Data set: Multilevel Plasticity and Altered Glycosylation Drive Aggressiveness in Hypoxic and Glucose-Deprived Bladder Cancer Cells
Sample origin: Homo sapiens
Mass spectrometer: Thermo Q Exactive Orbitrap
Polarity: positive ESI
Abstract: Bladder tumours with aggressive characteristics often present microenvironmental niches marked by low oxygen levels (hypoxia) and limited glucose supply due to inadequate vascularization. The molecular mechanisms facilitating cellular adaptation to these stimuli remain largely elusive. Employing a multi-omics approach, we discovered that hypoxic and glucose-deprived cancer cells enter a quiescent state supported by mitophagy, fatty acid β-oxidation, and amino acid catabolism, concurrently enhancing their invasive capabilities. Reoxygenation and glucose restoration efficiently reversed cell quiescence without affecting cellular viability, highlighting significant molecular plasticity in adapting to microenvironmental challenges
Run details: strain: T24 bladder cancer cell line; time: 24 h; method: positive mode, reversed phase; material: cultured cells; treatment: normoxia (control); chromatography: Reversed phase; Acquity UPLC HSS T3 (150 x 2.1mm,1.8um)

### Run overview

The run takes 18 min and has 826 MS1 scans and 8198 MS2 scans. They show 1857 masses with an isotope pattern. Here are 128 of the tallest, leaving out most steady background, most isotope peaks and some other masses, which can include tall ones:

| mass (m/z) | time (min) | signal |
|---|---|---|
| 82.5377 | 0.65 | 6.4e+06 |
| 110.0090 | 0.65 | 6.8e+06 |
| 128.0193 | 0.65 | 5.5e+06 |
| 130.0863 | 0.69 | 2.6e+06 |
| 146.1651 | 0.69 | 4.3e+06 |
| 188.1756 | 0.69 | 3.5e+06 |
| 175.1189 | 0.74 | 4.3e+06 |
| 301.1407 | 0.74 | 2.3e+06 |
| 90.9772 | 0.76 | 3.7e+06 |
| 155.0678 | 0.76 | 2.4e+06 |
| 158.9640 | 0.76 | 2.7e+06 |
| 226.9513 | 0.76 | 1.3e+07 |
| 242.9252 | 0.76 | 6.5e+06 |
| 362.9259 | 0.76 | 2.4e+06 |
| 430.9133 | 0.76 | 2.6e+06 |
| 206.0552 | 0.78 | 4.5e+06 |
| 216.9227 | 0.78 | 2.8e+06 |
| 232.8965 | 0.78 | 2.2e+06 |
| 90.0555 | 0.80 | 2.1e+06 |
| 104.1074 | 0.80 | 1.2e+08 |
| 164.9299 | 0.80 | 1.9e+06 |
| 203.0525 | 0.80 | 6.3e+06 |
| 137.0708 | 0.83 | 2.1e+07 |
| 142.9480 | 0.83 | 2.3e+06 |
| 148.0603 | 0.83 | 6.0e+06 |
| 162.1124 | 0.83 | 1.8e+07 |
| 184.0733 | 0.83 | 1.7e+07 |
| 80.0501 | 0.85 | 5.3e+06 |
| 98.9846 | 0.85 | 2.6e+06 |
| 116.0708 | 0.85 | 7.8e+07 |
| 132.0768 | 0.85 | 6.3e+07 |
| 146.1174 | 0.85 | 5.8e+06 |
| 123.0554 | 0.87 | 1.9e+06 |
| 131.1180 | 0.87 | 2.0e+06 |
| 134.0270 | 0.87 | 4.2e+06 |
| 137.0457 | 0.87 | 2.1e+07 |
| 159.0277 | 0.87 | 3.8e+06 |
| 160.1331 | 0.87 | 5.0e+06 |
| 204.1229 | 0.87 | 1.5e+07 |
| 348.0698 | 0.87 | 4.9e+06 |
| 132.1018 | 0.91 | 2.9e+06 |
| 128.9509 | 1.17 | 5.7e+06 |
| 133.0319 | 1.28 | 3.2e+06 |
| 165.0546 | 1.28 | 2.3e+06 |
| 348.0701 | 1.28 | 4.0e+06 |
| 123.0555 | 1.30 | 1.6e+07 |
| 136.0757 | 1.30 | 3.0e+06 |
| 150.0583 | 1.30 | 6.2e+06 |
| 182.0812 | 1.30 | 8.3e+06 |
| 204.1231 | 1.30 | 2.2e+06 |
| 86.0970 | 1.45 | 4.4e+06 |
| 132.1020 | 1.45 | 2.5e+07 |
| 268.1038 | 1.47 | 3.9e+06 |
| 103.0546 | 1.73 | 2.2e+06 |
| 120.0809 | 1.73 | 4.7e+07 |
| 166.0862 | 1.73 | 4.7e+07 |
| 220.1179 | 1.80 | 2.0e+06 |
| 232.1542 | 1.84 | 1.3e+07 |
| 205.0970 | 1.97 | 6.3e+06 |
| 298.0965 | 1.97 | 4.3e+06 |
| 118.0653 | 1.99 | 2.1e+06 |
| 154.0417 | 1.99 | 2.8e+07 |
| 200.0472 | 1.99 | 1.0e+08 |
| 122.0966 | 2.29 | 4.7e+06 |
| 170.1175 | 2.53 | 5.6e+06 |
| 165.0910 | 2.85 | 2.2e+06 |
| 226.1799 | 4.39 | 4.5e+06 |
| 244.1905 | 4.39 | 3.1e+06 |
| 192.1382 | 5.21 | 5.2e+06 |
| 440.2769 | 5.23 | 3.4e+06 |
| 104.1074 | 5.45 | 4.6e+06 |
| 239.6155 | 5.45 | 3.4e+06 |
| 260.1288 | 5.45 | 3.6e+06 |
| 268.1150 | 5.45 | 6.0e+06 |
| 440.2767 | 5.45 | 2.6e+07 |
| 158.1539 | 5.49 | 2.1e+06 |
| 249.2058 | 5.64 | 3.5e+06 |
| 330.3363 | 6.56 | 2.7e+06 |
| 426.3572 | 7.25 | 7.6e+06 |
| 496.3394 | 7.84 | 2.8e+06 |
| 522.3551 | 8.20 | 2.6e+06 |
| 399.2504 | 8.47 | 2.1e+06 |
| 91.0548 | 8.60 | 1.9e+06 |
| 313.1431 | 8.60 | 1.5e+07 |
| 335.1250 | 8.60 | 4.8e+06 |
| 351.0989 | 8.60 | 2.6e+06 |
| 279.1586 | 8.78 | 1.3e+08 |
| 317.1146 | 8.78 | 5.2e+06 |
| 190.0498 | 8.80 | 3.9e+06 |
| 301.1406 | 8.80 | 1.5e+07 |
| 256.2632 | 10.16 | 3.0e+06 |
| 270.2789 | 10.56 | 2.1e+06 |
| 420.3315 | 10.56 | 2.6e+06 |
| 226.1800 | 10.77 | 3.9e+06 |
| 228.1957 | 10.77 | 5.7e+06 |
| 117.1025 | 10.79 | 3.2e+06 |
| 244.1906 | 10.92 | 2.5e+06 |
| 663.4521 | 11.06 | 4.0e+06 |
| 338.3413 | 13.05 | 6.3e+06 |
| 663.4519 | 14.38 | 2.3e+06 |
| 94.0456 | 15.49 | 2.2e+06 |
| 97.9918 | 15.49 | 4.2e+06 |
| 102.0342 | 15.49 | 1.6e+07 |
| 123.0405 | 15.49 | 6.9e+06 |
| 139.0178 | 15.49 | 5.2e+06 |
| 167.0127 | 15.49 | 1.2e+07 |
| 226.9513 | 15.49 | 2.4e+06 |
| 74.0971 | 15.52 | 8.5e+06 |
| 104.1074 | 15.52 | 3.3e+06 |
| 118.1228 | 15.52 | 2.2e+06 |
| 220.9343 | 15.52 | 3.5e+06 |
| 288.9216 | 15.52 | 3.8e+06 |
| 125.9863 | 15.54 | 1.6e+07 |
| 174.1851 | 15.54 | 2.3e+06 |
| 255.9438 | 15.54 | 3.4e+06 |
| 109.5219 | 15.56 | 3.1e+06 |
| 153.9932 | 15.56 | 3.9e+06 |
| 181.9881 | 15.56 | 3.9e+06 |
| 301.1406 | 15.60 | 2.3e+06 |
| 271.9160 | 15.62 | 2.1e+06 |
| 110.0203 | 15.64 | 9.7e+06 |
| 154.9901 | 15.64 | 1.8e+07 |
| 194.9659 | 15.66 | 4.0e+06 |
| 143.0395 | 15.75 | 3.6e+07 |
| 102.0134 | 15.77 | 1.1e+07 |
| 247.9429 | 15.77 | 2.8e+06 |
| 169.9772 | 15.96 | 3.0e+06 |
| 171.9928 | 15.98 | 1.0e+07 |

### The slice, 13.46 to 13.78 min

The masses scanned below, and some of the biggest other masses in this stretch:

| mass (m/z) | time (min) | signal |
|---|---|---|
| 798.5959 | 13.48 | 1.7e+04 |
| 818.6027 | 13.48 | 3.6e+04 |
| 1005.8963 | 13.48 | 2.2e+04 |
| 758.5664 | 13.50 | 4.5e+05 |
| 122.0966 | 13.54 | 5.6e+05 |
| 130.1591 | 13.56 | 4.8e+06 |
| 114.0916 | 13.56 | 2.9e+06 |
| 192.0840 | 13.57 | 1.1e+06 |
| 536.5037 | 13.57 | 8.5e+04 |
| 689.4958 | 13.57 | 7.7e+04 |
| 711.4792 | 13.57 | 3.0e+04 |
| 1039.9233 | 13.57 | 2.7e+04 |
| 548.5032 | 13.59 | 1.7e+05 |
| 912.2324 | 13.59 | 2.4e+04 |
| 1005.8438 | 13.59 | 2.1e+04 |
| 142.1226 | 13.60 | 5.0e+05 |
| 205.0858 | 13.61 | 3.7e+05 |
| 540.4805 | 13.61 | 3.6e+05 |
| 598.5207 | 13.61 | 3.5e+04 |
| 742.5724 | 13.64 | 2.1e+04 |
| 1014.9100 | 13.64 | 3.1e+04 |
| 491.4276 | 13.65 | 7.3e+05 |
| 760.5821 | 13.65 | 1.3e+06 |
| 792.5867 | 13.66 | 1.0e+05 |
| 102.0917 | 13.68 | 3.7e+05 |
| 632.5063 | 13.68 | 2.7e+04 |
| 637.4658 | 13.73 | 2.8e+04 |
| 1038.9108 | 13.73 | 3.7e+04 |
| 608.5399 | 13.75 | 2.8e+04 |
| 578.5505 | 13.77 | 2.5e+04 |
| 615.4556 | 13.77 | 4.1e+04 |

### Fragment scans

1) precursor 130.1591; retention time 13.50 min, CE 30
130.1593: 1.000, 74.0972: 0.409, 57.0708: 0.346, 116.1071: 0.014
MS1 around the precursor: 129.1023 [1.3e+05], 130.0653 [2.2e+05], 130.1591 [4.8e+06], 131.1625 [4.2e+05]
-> Composition C8H20N+; not identified further. (p = 1.00). Class: Organonitrogen compounds.
Fragment ions:
57.0708 = C4H9+ (C4H11N lost)
74.0972 = C4H12N+ (C4H8 lost)
130.1593 = C8H20N+ precursor

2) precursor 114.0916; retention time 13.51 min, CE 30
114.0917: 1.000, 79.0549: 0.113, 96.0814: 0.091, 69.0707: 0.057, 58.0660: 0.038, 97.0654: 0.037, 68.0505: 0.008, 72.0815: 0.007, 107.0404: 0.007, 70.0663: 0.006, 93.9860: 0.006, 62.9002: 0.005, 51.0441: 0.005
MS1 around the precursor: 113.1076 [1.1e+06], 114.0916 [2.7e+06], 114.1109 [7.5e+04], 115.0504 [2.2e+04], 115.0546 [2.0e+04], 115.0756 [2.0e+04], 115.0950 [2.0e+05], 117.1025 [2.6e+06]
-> Composition C6H12NO+; not identified further. (p = 1.00).
Fragment ions:
58.0660 = C3H8N+ (C3H4O lost)
68.0505 = C4H6N+ (C2H6O lost)
69.0707 = C5H9+ (CH3NO lost)
70.0663 = C4H8N+ (C2H4O lost)
72.0815 = C4H10N+ (C2H2O lost)
79.0549 = C6H7+ (H2O + NH3 lost)
96.0814 = C6H10N+ (H2O lost)
97.0654 = C6H9O+ (NH3 lost)
114.0917 = C6H12NO+ precursor

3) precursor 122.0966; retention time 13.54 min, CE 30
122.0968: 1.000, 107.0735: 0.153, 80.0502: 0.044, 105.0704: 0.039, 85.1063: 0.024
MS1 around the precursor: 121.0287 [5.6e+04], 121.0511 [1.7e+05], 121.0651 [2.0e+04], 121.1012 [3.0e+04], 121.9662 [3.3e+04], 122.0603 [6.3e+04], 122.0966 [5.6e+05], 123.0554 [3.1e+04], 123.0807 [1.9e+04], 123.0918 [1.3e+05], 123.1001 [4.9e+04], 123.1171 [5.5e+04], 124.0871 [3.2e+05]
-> Likely formula C8H11N ([M+H]+, ion C8H12N+). (p = 0.91).
Fragment ions:
80.0502 = C5H6N+ (C3H6 lost)
105.0704 = C8H9+ (NH3 lost)
107.0735 = C7H9N+•
122.0968 = C8H12N+ precursor

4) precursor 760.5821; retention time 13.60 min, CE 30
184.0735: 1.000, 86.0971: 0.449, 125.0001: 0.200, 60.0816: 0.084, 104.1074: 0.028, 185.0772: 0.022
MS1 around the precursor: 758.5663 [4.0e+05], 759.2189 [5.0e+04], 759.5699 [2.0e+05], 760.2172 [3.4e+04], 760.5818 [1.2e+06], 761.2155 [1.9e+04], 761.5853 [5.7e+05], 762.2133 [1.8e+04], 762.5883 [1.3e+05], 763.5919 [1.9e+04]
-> Lipid: PC 34:1 (C42H82NO8P, [M+H]+).
Fragment ions:
60.0816 = C3H10N+
86.0971 = C5H12N+
125.0001 = C2H6O4P+
184.0735 = C5H15NO4P+

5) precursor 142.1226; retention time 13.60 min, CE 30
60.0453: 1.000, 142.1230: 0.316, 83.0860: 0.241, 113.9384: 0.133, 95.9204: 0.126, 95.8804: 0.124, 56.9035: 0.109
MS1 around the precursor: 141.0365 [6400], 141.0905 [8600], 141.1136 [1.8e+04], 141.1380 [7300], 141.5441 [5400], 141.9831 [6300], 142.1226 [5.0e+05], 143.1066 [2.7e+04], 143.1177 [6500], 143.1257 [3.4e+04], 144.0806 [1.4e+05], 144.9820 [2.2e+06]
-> Composition C8H16NO+; not identified further. (p = 0.95).
Candidates for C8H15NO [M+H]+, with the chance of each:
N-Cyclohexylacetamide, CC(=O)NC1CCCCC1 (0.43)
N-methylcyclohexanecarboxamide, CNC(=O)C1CCCCC1 (0.03)
something else (0.54)
Fragment ions:
60.0453 = C2H6NO+ (C6H10 lost)
83.0860 = C6H11+ (C2H5NO lost)
142.1230 = C8H16NO+ precursor

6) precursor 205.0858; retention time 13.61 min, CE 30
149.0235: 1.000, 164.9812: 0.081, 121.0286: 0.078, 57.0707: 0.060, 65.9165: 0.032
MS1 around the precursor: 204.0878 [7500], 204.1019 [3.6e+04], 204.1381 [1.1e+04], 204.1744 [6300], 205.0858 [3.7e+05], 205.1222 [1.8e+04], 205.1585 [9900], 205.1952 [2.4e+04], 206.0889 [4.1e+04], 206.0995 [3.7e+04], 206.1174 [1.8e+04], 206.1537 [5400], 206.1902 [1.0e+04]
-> Composition C12H13O3+; not identified further. (p = 1.00).
Candidates for C12H14O4 [M+H-H2O]+, with the chance of each:
Diethyl phthalate, CCOC(=O)c1ccccc1C(=O)OCC (0.27)
Monobutyl phthalate, CCCCOC(=O)c1ccccc1C(=O)O (0.03)
something else (0.70)
Fragment ions:
57.0707 = C4H9+
121.0286 = C7H5O2+ (C5H8O lost)
149.0235 = C8H5O3+ (C4H8 lost)

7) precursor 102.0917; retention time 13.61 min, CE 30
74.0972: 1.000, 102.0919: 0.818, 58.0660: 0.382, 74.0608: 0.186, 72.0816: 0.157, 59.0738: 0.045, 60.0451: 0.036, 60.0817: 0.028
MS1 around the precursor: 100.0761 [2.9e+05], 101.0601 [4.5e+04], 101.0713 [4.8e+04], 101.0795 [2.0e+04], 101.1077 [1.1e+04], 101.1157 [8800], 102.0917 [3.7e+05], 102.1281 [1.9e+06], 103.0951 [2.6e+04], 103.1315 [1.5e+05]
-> Composition C5H12NO+; not identified further. (p = 0.94).
Fragment ions:
58.0660 = C3H8N+ (C2H4O lost)
72.0816 = C4H10N+ (CH2O lost)
74.0608 = C3H8NO+ (C2H4 lost)
74.0972 = C4H12N+ (CO lost)
102.0919 = C5H12NO+ precursor

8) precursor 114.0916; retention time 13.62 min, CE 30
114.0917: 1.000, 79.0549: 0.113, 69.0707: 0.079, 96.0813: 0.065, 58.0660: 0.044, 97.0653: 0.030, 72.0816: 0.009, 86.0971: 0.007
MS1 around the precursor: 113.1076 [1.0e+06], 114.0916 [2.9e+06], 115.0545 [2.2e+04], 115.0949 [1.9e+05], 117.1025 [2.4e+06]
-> Composition C6H12NO+; not identified further. (p = 1.00).
Fragment ions:
58.0660 = C3H8N+ (C3H4O lost)
69.0707 = C5H9+ (CH3NO lost)
72.0816 = C4H10N+ (C2H2O lost)
79.0549 = C6H7+ (H2O + NH3 lost)
86.0971 = C5H12N+ (CO lost)
96.0813 = C6H10N+ (H2O lost)
97.0653 = C6H9O+ (NH3 lost)
114.0917 = C6H12NO+ precursor

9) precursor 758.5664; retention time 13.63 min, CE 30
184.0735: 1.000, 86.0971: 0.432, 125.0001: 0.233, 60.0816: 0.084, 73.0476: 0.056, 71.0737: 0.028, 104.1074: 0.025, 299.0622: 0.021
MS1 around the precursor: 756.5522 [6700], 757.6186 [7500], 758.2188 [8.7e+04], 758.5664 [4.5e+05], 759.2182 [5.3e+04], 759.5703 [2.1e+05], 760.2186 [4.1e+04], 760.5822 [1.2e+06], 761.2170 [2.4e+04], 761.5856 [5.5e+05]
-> PC 34:2, C42H80NO8P, [M+H]+; phosphatidylcholine by its class-specific fragments.
Fragment ions:
60.0816 = C3H10N+
86.0971 = C5H12N+
125.0001 = C2H6O4P+
184.0735 = C5H15NO4P+

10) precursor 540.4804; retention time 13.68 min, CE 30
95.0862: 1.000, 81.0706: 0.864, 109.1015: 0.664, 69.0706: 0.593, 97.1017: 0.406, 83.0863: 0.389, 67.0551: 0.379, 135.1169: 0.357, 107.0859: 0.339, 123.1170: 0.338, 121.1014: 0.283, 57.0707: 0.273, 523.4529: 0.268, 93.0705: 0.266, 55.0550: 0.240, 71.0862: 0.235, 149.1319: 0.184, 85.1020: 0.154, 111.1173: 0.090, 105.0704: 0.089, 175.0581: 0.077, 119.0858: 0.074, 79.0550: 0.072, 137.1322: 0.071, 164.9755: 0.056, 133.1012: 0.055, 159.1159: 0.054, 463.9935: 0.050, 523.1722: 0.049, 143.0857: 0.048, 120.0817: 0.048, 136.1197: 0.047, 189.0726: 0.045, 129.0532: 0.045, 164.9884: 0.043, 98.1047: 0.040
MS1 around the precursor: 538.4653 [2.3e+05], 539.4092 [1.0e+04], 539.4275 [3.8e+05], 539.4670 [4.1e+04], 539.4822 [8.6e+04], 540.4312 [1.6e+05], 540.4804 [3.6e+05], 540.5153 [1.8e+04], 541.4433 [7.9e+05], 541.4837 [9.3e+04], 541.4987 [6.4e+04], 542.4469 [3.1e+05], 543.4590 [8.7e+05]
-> Fragments with one fitting formula: 135.1169 C10H15+, 133.1012 C10H13+, 123.1170 C9H15+, 121.1014 C9H13+, 119.0858 C9H11+, 111.1173 C8H15+, 109.1015 C8H13+, 107.0859 C8H11+, 105.0704 C8H9+, 97.1017 C7H13+, 95.0862 C7H11+, 93.0705 C7H9+, 85.1020 C6H13+, 83.0863 C6H11+, 81.0706 C6H9+, 79.0550 C6H7+, 71.0862 C5H11+, 69.0706 C5H9+, 67.0551 C5H7+, 57.0707 C4H9+, 55.0550 C4H7+. Formula candidates: C33H66NO2S+, score 0.16.

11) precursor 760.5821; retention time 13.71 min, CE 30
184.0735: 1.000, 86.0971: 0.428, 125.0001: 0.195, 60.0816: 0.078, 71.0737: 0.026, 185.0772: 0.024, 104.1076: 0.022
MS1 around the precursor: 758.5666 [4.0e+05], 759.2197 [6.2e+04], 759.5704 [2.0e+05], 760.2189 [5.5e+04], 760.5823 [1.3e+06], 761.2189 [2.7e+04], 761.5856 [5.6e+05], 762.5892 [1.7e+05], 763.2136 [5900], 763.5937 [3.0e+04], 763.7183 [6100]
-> Fragments are those of a phosphatidylcholine. Mass fits PC 34:1, C42H82NO8P, as [M+H]+.
Fragment ions:
60.0816 = C3H10N+
86.0971 = C5H12N+
125.0001 = C2H6O4P+
184.0735 = C5H15NO4P+

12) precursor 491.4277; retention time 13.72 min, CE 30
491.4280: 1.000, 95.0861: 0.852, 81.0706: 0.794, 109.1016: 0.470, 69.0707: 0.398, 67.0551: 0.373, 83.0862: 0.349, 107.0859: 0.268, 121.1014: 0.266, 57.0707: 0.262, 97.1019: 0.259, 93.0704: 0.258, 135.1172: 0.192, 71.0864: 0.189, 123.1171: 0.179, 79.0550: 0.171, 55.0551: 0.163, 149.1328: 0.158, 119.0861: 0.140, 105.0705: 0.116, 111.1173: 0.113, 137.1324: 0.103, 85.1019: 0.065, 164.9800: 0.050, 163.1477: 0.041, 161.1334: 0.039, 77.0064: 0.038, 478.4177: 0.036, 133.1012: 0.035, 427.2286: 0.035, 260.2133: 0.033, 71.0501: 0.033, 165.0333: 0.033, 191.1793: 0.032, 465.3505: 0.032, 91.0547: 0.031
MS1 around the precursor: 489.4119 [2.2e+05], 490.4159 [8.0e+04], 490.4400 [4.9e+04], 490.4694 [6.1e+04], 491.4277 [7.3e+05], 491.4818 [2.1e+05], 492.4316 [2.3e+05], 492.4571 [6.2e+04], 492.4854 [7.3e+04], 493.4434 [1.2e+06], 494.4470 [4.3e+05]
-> The ion is best explained as C32H59OS+.
Fragment ions:
55.0551 = C4H7+
57.0707 = C4H9+
67.0551 = C5H7+
69.0707 = C5H9+
71.0864 = C5H11+
77.0064 = C2H5OS+
79.0550 = C6H7+
81.0706 = C6H9+
83.0862 = C6H11+
85.1019 = C6H13+
93.0704 = C7H9+
95.0861 = C7H11+
97.1019 = C7H13+
105.0705 = C8H9+
107.0859 = C8H11+
109.1016 = C8H13+
111.1173 = C8H15+
119.0861 = C9H11+
121.1014 = C9H13+
123.1171 = C9H15+
133.1012 = C10H13+
135.1172 = C10H15+
137.1324 = C10H17+
149.1328 = C11H17+
161.1334 = C12H17+
491.4280 = C32H59OS+ precursor

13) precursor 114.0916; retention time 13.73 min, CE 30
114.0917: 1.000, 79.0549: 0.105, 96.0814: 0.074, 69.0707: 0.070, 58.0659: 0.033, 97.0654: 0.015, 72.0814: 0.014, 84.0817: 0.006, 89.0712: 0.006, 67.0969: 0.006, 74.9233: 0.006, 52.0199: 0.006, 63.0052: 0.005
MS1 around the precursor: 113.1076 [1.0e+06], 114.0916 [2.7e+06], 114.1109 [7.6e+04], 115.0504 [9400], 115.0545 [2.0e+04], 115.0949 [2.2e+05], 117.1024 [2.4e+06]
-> Composition C6H12NO+; not identified further. (p = 1.00).
Fragment ions:
58.0659 = C3H8N+ (C3H4O lost)
69.0707 = C5H9+ (CH3NO lost)
72.0814 = C4H10N+ (C2H2O lost)
79.0549 = C6H7+ (H2O + NH3 lost)
84.0817 = C5H10N+ (CH2O lost)
96.0814 = C6H10N+ (H2O lost)
97.0654 = C6H9O+ (NH3 lost)
114.0917 = C6H12NO+ precursor

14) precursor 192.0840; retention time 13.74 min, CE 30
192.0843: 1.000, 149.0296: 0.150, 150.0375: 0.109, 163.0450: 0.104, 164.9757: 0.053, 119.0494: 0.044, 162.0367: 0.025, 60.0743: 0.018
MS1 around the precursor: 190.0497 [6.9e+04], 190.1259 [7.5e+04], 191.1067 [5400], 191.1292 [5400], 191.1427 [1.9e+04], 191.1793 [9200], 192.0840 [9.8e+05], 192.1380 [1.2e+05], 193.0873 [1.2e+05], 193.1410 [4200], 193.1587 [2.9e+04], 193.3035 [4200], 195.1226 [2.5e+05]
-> Composition C11H14NS+; not identified further. (p = 0.99).
Fragment ions:
149.0296 = C8H7NS+•
150.0375 = C8H8NS+ (C3H6 lost)
163.0450 = C9H9NS+•
192.0843 = C11H14NS+ precursor

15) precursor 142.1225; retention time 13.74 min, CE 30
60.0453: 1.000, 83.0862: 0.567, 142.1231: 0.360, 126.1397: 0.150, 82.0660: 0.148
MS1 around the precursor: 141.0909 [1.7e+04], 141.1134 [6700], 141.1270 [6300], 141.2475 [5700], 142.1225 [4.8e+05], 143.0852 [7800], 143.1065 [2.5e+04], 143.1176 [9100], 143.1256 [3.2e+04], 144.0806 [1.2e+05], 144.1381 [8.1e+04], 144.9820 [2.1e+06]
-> Composition C8H16NO+; not identified further. (p = 1.00).
Candidates for C8H15NO [M+H]+, with the chance of each:
N-Cyclohexylacetamide, CC(=O)NC1CCCCC1 (0.23)
N-cyclohexylethanimine oxide, CC=[N+]([O-])C1CCCCC1 (0.06)
something else (0.71)
Fragment ions:
60.0453 = C2H6NO+ (C6H10 lost)
82.0660 = C5H8N+ (C3H8O lost)
83.0862 = C6H11+ (C2H5NO lost)
142.1231 = C8H16NO+ precursor

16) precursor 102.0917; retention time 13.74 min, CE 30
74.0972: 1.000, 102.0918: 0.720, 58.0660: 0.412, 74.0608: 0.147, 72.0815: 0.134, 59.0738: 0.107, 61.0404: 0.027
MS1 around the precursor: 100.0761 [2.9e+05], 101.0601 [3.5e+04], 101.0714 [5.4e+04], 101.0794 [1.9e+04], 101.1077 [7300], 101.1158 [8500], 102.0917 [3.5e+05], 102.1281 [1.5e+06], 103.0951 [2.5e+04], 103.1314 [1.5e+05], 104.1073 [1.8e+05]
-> Composition C5H12NO+; not identified further. (p = 0.94).
Fragment ions:
58.0660 = C3H8N+ (C2H4O lost)
72.0815 = C4H10N+ (CH2O lost)
74.0608 = C3H8NO+ (C2H4 lost)
74.0972 = C4H12N+ (CO lost)
102.0918 = C5H12NO+ precursor

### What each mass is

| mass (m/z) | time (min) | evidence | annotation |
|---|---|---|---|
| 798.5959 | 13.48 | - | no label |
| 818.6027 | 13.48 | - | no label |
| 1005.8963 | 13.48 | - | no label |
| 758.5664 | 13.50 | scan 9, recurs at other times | PC 34:2, C42H80NO8P [M+H]+ (perhaps background, or a peak's tail) |
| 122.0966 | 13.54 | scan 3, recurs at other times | probably C8H11N [M+H]+ (perhaps background, or a peak's tail) |
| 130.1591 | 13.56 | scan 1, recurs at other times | C8H20N+ (perhaps background, or a peak's tail) |
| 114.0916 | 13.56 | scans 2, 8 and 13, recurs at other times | C6H12NO+ (perhaps background, or a peak's tail) |
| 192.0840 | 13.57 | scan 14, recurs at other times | C11H14NS+ (perhaps background, or a peak's tail) |
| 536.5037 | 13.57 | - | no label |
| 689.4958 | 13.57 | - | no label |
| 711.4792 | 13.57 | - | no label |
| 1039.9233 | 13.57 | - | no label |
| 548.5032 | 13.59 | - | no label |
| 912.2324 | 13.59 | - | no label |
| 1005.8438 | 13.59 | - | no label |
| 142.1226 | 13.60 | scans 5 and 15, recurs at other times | C8H16NO+ (perhaps background, or a peak's tail) |
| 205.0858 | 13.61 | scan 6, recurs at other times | C12H13O3+ (perhaps background, or a peak's tail) |
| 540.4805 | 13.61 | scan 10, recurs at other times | no label (perhaps background, or a peak's tail) |
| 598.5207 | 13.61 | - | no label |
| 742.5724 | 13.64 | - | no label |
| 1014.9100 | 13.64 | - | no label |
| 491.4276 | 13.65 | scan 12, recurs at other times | C32H59OS+ (perhaps background, or a peak's tail) |
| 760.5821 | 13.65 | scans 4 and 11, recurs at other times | PC 34:1, C42H82NO8P [M+H]+ (perhaps background, or a peak's tail) |
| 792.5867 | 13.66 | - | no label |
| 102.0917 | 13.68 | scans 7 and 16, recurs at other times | C5H12NO+ (perhaps background, or a peak's tail) |
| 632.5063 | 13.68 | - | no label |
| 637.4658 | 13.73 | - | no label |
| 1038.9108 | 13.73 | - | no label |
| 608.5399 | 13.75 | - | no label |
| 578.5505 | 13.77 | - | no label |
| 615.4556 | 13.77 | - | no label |